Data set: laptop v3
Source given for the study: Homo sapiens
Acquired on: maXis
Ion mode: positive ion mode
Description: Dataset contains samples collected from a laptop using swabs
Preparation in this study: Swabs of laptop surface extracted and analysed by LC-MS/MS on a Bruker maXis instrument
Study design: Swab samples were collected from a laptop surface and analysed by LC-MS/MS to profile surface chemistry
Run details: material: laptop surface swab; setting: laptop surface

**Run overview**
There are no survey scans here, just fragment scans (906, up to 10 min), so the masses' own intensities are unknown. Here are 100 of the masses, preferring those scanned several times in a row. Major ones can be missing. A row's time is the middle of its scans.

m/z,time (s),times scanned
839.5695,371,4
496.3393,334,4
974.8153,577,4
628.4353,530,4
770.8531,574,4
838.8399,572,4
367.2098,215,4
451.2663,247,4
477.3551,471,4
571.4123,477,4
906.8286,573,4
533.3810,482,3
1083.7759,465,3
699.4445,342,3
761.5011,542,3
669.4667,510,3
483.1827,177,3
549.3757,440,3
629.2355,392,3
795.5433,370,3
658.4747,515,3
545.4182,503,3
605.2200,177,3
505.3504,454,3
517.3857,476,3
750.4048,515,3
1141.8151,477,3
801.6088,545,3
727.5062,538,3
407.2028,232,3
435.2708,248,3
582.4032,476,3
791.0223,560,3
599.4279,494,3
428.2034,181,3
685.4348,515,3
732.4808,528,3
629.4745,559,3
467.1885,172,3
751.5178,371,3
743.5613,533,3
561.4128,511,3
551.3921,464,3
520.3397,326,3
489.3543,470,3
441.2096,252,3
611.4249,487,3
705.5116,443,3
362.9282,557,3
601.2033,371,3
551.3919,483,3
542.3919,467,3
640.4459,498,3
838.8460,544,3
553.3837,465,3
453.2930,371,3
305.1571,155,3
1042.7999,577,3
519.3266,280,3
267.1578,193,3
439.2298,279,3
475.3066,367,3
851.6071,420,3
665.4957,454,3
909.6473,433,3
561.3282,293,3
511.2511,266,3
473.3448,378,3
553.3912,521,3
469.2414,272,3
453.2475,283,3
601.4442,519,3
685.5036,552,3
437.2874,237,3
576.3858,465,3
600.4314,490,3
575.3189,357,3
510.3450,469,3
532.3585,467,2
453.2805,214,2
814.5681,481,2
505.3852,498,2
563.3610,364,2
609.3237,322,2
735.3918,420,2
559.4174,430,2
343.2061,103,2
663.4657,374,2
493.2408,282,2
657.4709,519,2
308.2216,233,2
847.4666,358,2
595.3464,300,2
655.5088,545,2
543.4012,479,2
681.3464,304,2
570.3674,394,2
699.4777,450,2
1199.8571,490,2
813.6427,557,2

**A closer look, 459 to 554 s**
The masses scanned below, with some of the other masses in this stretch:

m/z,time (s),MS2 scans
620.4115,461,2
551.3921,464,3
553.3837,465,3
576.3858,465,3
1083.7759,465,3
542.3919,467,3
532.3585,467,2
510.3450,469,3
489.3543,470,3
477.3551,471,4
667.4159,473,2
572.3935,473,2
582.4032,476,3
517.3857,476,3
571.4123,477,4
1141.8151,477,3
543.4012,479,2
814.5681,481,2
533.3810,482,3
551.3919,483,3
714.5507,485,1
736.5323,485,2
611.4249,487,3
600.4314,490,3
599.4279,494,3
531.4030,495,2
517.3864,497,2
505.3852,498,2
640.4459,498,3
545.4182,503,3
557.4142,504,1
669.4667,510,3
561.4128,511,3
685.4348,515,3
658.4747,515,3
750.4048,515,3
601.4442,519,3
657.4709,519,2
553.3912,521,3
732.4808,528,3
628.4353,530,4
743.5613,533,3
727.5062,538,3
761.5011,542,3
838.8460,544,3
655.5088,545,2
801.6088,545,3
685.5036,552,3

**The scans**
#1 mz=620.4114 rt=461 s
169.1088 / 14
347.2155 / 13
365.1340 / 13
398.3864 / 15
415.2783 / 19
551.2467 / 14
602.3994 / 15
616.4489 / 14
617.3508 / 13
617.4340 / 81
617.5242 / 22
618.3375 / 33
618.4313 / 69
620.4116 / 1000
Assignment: Precursor loses H2O to 602.3994. Formula: undetermined. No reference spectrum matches.

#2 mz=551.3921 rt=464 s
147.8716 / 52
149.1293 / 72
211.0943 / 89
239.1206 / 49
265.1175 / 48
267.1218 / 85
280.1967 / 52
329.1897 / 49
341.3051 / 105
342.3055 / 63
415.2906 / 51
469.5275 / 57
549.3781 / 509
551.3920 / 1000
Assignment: Tentative composition C30H56NaO7+.

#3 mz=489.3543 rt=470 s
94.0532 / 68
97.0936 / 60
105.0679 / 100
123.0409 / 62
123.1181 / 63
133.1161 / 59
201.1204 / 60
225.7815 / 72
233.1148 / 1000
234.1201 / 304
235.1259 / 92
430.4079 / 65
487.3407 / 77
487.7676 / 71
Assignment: Tentative composition C30H49O5+. This scan alone may not settle the call. Much of the strong signal is not assigned to this ion.

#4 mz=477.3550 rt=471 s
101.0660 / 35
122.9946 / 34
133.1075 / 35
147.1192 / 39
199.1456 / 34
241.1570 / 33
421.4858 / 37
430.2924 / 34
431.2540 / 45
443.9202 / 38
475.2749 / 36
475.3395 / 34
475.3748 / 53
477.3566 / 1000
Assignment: Tentative composition C29H49O5+. This scan alone may not settle the call.

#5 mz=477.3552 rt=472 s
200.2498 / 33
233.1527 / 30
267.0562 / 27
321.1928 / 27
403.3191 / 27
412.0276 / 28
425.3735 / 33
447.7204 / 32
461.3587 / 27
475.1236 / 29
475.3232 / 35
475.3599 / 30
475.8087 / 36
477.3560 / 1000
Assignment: Tentative composition C29H49O5+. This scan alone may not settle the call.

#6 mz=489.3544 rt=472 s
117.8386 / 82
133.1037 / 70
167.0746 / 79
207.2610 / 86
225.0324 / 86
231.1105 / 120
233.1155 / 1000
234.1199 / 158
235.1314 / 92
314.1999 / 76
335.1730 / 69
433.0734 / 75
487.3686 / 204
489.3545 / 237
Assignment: Tentative composition C30H49O5+. This scan alone may not settle the call.

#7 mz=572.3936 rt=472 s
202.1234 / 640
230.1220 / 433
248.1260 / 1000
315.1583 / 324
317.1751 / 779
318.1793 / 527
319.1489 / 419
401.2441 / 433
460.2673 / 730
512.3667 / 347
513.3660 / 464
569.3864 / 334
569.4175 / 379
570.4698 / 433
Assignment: Formula: undetermined. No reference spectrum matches.

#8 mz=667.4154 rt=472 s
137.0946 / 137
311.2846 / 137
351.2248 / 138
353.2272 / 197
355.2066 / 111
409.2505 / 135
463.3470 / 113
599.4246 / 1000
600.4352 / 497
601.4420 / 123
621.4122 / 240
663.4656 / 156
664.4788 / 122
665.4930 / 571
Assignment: Precursor loses CH2O2 to 621.4122. Formula: undetermined. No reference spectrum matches.

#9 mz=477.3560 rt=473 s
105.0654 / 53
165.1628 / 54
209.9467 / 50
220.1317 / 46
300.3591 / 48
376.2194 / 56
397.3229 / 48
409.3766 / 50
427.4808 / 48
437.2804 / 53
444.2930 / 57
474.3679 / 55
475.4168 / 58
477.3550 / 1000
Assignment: Tentative composition C29H49O5+. This scan alone may not settle the call.

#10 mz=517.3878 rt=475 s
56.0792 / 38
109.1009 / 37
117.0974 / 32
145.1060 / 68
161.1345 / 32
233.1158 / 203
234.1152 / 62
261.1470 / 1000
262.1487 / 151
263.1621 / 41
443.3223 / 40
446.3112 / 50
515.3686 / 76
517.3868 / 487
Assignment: Tentative composition C32H53O5+.
Assigned peaks:
  m/z 233.1158 C14H17O3+
  m/z 261.1470 C16H21O3+
  m/z 517.3868 C32H53O5+ (precursor)

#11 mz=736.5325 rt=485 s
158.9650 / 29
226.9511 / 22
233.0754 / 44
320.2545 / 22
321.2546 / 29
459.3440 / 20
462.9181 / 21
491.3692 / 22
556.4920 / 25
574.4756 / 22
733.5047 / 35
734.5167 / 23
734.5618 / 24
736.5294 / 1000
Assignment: The ion is C40H75NNaO9+. This ion alone may not settle the call.

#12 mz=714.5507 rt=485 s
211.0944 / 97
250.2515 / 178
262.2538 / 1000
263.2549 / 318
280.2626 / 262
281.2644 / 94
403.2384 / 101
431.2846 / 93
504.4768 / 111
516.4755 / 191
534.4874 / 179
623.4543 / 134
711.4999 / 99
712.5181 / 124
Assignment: Probably HexCer 34:2;O3, C40H75NO9, as [M+H]+.
Assigned peaks:
  m/z 250.2515 C17H32N+
  m/z 262.2538 C18H32N+
  m/z 280.2626 C18H34NO+
  m/z 504.4768 C33H62NO2+
  m/z 516.4755 C34H62NO2+
  m/z 534.4874 C34H64NO3+

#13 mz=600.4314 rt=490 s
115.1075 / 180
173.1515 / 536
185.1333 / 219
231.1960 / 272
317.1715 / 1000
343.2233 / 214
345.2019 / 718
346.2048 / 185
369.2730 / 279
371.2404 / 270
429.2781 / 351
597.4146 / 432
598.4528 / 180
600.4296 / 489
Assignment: Tentative composition C35H60NaO6+. What was isolated is the M+1 isotope of that ion.

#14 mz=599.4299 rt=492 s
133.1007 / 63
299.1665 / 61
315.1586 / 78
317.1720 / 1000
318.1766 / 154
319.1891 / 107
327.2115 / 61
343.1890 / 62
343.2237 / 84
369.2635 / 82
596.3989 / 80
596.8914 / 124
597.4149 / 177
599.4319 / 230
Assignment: Tentative composition C37H59O6+.

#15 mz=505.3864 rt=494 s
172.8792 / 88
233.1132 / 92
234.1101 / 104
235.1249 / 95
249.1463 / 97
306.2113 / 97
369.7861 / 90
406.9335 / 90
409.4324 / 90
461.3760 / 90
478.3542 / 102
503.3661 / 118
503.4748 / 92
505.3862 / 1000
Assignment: Tentative composition C31H53O5+. This scan alone may not settle the call.

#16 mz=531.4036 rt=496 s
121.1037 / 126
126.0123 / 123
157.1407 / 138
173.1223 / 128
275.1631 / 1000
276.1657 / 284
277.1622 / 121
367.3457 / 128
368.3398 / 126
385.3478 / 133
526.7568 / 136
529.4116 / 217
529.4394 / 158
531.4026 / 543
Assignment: Tentative composition C33H55O5+. This scan alone may not settle the call. Much of the strong signal is not assigned to this ion.

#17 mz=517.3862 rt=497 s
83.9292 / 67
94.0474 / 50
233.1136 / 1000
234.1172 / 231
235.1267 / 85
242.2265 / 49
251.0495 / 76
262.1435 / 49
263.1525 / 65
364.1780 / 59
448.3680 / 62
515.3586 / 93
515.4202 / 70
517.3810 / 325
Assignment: Ion C30H54NaO5+, likely [M+Na]+ of C30H54O5; structure open. This scan alone may not settle the call.
Assigned peaks:
  m/z 233.1136 C12H18NaO3+
  m/z 517.3810 C30H54NaO5+ (precursor)

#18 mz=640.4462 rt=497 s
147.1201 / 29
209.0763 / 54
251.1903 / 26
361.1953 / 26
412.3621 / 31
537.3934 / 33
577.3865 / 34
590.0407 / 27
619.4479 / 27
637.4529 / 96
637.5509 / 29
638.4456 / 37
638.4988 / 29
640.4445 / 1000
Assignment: Tentative composition C37H64NNaO4P+. This scan alone may not settle the call.

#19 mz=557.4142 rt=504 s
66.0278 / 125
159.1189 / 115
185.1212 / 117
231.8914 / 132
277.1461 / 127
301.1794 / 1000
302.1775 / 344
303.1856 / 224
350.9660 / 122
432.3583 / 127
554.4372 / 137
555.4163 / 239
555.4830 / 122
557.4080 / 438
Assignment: Formula: undetermined. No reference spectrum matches.

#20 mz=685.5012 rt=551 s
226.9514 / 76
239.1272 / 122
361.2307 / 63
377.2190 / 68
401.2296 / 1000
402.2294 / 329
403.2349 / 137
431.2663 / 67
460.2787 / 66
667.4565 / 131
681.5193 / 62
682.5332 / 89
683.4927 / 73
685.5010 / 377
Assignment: Tentative composition C40H70NaO7+.
Assigned peaks:
  m/z 239.1272 C13H19O4+
  m/z 401.2296 C22H34NaO5+
  m/z 685.5010 C40H70NaO7+ (precursor)

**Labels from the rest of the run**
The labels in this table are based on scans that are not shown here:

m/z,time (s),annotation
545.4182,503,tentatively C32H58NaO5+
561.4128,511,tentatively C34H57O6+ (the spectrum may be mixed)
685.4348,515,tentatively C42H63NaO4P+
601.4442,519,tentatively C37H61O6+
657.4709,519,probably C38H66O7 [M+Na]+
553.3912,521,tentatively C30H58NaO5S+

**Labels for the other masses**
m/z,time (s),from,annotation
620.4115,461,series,"likely an ethoxylated polymer, in a series with steps of C2H4O"
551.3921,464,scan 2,tentatively C30H56NaO7+
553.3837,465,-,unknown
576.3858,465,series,"likely an ethoxylated polymer, in a series with steps of C2H4O"
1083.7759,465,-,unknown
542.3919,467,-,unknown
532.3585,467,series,"likely an ethoxylated polymer, in a series with steps of C2H4O"
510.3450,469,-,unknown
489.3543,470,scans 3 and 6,tentatively C30H49O5+ (the spectrum may be mixed)
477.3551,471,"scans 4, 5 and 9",tentatively C29H49O5+
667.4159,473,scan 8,unknown
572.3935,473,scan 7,unknown
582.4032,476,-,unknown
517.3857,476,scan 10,tentatively C32H53O5+
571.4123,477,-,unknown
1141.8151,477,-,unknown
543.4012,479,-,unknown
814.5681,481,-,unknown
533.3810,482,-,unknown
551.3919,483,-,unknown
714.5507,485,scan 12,"likely HexCer 34:2;O3, C40H75NO9 [M+H]+"
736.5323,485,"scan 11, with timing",probably [M+Na]+ of the molecule that gives 714.5507 (likely HexCer 34:2;O3)
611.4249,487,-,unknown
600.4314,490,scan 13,perhaps an isotope peak of C35H60NaO6+
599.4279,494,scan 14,tentatively C37H59O6+
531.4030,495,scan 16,tentatively C33H55O5+ (the spectrum may be mixed)
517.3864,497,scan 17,probably C30H54O5 [M+Na]+
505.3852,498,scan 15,tentatively C31H53O5+
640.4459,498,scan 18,tentatively C37H64NNaO4P+
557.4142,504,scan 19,unknown
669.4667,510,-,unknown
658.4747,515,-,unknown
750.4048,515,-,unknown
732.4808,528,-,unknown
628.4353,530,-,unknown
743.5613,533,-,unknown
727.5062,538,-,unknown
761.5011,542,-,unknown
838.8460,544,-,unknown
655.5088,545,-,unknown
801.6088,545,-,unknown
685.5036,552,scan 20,tentatively C40H70NaO7+

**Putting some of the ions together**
- At 485 s, 2 masses probably come from one molecule, likely HexCer 34:2;O3 (C40H75NO9): 714.5507 [M+H]+ and 736.5323 [M+Na]+.